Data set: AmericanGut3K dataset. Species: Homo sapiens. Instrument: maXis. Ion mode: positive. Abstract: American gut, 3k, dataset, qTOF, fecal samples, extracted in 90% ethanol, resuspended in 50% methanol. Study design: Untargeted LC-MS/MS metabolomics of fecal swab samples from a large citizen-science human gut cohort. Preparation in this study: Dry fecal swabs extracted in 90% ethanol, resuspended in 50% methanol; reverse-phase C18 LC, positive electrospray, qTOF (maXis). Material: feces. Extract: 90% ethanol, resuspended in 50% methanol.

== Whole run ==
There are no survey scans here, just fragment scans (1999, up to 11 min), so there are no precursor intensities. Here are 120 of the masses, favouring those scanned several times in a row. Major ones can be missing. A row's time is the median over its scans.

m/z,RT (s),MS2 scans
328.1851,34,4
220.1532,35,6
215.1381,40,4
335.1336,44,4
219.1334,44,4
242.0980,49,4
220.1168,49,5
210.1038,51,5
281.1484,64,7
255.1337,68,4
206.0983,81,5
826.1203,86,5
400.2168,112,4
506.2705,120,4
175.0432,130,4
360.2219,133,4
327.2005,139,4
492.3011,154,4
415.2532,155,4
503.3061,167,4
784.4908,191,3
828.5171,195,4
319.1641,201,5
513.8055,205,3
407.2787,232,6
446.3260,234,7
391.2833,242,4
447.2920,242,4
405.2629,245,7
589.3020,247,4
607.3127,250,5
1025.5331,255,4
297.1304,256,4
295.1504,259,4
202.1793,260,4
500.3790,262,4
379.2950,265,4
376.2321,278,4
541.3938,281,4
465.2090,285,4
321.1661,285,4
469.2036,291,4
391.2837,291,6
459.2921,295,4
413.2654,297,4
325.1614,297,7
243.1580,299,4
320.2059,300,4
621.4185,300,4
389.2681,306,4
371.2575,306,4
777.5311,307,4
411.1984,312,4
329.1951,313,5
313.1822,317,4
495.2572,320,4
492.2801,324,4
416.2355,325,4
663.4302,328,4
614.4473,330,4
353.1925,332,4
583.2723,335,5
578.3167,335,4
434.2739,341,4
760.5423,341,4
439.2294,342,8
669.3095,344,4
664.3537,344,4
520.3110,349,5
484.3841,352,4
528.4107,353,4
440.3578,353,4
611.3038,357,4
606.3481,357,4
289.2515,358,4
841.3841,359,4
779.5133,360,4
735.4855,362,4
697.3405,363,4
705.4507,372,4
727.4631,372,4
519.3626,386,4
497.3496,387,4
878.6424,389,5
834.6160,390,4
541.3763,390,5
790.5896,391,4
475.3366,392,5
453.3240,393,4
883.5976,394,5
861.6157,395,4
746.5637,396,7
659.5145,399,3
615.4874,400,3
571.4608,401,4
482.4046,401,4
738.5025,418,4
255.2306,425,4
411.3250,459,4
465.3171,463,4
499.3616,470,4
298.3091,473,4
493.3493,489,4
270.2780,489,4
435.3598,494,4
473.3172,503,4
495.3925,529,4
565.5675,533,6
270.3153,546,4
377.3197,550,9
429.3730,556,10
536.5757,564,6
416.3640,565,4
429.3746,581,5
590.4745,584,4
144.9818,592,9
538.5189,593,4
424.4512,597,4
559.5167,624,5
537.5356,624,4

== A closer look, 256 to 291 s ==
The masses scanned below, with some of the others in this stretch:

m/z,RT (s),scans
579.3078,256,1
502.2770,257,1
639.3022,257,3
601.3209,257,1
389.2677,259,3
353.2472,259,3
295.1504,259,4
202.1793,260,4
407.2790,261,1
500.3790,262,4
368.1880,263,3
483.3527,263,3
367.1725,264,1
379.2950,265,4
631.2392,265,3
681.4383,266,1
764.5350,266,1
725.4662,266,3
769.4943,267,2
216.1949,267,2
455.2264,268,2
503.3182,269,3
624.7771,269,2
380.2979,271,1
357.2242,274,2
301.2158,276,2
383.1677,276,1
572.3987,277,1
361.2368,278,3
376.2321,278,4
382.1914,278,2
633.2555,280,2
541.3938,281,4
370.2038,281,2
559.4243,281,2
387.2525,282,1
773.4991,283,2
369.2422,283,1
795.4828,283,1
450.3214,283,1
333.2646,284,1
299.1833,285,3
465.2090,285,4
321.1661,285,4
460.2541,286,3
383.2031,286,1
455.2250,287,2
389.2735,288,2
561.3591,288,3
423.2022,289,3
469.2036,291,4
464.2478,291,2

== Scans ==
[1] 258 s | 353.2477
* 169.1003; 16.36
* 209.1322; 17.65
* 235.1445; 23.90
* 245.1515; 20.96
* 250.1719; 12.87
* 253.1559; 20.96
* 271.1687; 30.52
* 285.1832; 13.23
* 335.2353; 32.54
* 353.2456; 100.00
Composition C24H33O2+; not identified further. May be an in-source fragment.

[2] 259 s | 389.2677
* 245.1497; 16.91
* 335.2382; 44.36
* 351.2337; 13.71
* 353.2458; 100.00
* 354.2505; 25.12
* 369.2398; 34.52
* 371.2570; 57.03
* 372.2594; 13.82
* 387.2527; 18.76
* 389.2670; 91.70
[M+H-H2O]+ of C24H38O5; best candidate, uncertain: 7-Ketodeoxycholic acid, CC(CCC(=O)O)C1CCC2C3C(=O)CC4CC(O)CCC4(C)C3CC(O)C12C.

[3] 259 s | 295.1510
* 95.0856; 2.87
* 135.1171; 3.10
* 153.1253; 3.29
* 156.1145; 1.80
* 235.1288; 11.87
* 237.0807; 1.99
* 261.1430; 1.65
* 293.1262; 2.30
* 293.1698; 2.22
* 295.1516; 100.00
Best ion formula, uncertain: C14H24NaO5+.

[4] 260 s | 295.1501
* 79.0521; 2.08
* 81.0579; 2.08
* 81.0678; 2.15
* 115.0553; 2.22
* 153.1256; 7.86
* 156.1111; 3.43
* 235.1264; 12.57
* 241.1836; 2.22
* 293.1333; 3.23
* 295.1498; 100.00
Best ion formula, uncertain: C14H24NaO5+. This scan alone may not settle the call.

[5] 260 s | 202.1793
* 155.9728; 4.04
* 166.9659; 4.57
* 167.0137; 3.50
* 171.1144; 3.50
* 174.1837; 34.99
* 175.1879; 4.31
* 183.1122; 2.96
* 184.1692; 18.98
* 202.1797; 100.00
Ion C11H24NO2+, likely [M+H]+ of C11H23NO2; structure open. This scan alone may not settle the call.
Peaks:
- m/z 202.1797 C11H24NO2+ (precursor)
- m/z 184.1692 C11H22NO+
- m/z 174.1837 C10H24NO+

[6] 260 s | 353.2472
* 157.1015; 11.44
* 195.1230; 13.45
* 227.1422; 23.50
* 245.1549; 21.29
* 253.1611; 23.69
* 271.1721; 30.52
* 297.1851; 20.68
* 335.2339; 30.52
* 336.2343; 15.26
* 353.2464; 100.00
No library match. Candidate ion formulas, none certain: C16H37N2O4S+, score 0.09. Losses from the precursor: H2O to 335.2339.

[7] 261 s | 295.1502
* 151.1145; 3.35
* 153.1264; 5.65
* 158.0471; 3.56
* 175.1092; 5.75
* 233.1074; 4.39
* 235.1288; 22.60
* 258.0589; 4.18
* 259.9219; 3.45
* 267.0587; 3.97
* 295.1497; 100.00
Composition C14H24NaO5+; not identified further. This scan alone may not settle the call.

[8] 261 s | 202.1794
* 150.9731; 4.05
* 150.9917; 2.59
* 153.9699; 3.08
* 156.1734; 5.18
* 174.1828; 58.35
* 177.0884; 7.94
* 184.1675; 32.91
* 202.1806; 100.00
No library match. No confident formula. Losses from the precursor: H2O to 184.1675, CO to 174.1828. Low-mass fragments fit 156.1734 C10H22N+.

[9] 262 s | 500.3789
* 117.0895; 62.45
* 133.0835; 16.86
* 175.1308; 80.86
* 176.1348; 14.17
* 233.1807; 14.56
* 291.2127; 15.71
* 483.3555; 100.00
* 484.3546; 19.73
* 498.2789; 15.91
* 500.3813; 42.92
Composition C24H54NO9+; not identified further. This scan alone may not settle the call.

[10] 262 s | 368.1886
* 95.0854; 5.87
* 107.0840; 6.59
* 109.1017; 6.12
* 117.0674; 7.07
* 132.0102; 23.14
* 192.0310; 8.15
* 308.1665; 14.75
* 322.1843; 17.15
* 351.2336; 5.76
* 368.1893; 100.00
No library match. No confident formula. Losses from the precursor: C2H4O2 to 308.1665. Low-mass fragments fit 107.0840 C8H11+, 95.0854 C7H11+.

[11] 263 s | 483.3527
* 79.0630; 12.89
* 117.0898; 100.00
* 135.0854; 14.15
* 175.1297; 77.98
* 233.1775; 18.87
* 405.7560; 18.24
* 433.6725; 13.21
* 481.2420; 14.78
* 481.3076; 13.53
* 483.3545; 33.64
Likely PPG (8), CC(O)COC(C)COC(C)COC(C)COC(C)COC(C)COC(C)COC(C)CO (C24H50O9, [M+H]+).

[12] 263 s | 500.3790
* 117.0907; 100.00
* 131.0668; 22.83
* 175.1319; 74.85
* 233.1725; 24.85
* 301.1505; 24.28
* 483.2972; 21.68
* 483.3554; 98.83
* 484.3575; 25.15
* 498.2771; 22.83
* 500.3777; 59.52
Appears at about the same time as scan 11, and the two masses fit one molecule, C24H50O9, as [M+H]+ there and [M+NH4]+ here. The ion is then C24H54NO9+.

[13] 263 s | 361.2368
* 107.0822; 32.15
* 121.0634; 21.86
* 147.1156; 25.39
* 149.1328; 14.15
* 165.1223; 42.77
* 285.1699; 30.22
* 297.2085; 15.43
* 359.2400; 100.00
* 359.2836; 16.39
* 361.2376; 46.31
Best ion formula, uncertain: C22H33O4+. Some main peaks are unassigned, so the spectrum may be mixed.

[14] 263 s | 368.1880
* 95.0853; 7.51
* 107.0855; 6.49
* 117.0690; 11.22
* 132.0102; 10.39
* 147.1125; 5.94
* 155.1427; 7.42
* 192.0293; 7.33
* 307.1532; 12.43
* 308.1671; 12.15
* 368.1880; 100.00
Best ion formula, uncertain: C19H30NO4S+. This scan alone may not settle the call.

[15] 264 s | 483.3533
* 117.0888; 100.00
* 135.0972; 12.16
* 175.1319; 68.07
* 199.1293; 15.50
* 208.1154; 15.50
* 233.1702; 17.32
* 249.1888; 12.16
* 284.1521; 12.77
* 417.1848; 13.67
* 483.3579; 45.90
Composition C24H51O9+; not identified further. This scan alone may not settle the call. Some main peaks are unassigned, so the spectrum may be mixed.

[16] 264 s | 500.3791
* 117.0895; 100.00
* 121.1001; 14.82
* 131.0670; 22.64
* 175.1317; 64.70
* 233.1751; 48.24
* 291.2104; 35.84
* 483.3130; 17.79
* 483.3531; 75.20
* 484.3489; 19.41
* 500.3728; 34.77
Comes out with scan 11, and together they fit one molecule, C24H50O9, as [M+H]+ there and [M+NH4]+ here. That would make the ion C24H54NO9+.

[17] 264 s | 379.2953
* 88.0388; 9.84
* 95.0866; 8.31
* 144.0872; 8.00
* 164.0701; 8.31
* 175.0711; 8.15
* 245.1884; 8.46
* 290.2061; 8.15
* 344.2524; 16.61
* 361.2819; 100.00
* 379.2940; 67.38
Best ion formula, uncertain: C22H39N2O3+. This scan alone may not settle the call.
Peaks:
- m/z 379.2940 C22H39N2O3+ (precursor)
- m/z 361.2819 C22H37N2O2+
- m/z 245.1884 C17H25O+
- m/z 164.0701 C9H10NO2+
- m/z 88.0388 C3H6NO2+

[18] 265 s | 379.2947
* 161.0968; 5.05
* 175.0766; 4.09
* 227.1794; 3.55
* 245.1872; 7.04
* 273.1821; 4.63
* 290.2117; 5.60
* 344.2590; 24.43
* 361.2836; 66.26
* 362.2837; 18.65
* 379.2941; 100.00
Best ion formula, uncertain: C22H39N2O3+. This scan alone may not settle the call.
Peaks:
- m/z 379.2941 C22H39N2O3+ (precursor)
- m/z 361.2836 C22H37N2O2+
- m/z 245.1872 C17H25O+

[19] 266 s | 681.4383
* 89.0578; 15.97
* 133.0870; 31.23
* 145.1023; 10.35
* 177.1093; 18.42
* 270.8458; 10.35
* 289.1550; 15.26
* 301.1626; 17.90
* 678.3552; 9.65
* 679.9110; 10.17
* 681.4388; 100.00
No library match. No confident formula.

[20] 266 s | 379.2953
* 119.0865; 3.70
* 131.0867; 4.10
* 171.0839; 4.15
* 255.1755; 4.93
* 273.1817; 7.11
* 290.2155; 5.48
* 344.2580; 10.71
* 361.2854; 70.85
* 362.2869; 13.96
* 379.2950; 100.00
Composition C22H39N2O3+; not identified further. This scan alone may not settle the call.

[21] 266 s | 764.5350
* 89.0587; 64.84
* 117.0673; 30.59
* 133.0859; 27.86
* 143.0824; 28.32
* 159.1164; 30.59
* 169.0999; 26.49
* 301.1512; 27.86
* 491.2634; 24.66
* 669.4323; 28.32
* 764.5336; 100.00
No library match. No confident formula. Low-mass fragments fit 169.0999 C13H13+, 159.1164 C12H15+, 133.0859 C6H13O3+, 89.0587 C4H9O2+.

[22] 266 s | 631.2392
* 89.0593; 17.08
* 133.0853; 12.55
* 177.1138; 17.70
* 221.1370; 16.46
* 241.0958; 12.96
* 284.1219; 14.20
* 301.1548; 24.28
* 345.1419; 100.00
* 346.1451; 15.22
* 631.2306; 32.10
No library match. No confident formula. Low-mass fragments fit 133.0853 C6H13O3+, 89.0593 C4H9O2+.

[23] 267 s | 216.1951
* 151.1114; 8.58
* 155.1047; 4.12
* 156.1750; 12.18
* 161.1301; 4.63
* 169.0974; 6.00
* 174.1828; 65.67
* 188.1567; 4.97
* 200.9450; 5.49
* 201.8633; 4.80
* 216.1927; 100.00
Composition C12H26NO2+; not identified further. This scan alone may not settle the call.

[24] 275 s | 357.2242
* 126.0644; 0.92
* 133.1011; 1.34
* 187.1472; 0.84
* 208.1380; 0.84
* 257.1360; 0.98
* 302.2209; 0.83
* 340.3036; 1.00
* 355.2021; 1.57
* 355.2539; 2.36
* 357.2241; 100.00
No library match. No confident formula. Low-mass fragments fit 133.1011 C10H13+.

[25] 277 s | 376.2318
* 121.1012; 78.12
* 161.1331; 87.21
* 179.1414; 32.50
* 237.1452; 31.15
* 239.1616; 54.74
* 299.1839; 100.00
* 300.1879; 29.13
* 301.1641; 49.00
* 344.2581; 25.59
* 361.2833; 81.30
Composition C18H34NO7+; not identified further. This scan alone may not settle the call.

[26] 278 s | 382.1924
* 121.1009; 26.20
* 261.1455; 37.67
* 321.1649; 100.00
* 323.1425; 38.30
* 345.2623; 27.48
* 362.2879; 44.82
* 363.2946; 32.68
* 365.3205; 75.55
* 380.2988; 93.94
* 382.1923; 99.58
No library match. No confident formula. Low-mass fragments fit 121.1009 C9H13+.

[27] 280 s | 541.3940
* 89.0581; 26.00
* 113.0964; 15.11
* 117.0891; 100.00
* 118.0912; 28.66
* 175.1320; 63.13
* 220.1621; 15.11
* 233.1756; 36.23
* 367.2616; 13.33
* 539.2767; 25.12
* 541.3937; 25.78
Composition C27H57O10+; not identified further. Some main peaks are unassigned, so the spectrum may be mixed.

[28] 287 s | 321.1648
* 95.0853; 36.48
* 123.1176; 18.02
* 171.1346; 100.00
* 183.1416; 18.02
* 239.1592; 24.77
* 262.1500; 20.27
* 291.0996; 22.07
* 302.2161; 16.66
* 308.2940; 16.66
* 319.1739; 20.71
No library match. No confident formula. Low-mass fragments fit 95.0853 C7H11+.

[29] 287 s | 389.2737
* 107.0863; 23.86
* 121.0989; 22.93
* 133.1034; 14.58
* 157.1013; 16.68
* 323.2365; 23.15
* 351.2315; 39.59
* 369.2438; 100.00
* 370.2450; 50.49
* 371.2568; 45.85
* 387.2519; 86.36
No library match. No confident formula.

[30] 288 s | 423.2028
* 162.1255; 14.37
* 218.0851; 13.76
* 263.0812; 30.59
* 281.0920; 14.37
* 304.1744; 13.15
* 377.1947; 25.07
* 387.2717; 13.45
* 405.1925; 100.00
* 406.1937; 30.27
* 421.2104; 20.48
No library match. No confident formula. Losses from the precursor: CH2O2 to 377.1947.

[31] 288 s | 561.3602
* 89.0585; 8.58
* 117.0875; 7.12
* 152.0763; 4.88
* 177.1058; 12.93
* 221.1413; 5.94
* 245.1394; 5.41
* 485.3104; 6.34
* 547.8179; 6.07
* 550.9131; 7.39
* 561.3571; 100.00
Best ion formula, uncertain: C27H54NaO10+. Another ion of the same compound would help confirm this.

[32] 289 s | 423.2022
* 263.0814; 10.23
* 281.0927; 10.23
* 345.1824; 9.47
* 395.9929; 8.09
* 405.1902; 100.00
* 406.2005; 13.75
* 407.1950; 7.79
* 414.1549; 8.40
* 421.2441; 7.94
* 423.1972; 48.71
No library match. Candidate ion formulas, none certain: C23H27N4O4+, score 0.47. Losses from the precursor: H2O to 405.1902.

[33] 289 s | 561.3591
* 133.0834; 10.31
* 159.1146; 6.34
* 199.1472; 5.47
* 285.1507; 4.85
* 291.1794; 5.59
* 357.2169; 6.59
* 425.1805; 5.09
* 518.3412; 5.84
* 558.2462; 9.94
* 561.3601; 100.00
Best ion formula, uncertain: C27H54NaO10+. Another ion of the same compound would help confirm this.

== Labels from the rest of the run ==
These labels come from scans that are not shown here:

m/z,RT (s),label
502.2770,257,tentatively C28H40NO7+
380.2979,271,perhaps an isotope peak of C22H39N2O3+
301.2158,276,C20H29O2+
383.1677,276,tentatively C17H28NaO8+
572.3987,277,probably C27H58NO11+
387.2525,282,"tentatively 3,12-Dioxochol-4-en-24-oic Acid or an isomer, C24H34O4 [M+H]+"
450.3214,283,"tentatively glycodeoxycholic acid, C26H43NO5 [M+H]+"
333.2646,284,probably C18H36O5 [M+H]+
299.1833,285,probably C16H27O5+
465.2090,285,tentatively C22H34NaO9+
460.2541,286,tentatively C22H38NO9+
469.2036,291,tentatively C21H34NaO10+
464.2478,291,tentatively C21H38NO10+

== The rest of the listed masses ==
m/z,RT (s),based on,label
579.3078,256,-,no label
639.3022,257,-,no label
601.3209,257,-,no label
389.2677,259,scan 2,"tentatively 7-Ketodeoxycholic acid, C24H38O5 [M+H-H2O]+"
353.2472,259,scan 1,probably C24H33O2+
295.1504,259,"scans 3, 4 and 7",tentatively C14H24NaO5+
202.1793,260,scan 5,probably C11H23NO2 [M+H]+
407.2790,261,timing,probably [M+H]+ of the molecule that gives 389.2677 (tentatively 7-Ketodeoxycholic acid)
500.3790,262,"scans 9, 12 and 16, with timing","probably [M+NH4]+ of the molecule that gives 483.3527 (likely PPG (8)), usually a lab contaminant"
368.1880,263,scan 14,tentatively C19H30NO4S+
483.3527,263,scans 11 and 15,"likely PPG (8), C24H50O9 [M+H]+, usually a lab contaminant"
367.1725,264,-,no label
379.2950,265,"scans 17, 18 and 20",tentatively C22H39N2O3+
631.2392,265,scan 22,no label
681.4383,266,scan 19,no label
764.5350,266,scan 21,no label
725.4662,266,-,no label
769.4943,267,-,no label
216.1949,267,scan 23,probably C12H26NO2+
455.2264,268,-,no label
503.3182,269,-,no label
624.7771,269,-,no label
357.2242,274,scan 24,no label
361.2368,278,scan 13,tentatively C22H33O4+ (the spectrum may be mixed)
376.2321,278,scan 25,probably C18H34NO7+
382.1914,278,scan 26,no label
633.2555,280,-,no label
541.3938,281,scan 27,probably C27H57O10+ (the spectrum may be mixed)
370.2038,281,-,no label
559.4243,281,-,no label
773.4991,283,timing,"probably [2M+H]+ of the molecule that gives 387.2525 (tentatively 3,12-Dioxochol-4-en-24-oic Acid or an isomer)"
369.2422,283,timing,"probably [M+H-H2O]+ of the molecule that gives 387.2525 (tentatively 3,12-Dioxochol-4-en-24-oic Acid or an isomer)"
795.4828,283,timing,"probably [2M+Na]+ of the molecule that gives 387.2525 (tentatively 3,12-Dioxochol-4-en-24-oic Acid or an isomer)"
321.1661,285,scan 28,no label
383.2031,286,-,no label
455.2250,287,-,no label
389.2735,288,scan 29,no label
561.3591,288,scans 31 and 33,tentatively C27H54NaO10+
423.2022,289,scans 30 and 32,no label

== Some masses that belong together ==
- At 259 s, 2 masses probably come from one molecule, tentatively 7-Ketodeoxycholic acid (C24H38O5): 389.2677 [M+H-H2O]+ and 407.2790 [M+H]+.
- At 263 s, 2 masses probably come from one molecule, likely PPG (8) (C24H50O9), usually a lab contaminant: 483.3527 [M+H]+ and 500.3790 [M+NH4]+.
- At 282 s, 4 masses probably come from one molecule, tentatively 3,12-Dioxochol-4-en-24-oic Acid or an isomer (C24H34O4): 387.2525 [M+H]+, 369.2422 [M+H-H2O]+, 773.4991 [2M+H]+ and 795.4828 [2M+Na]+.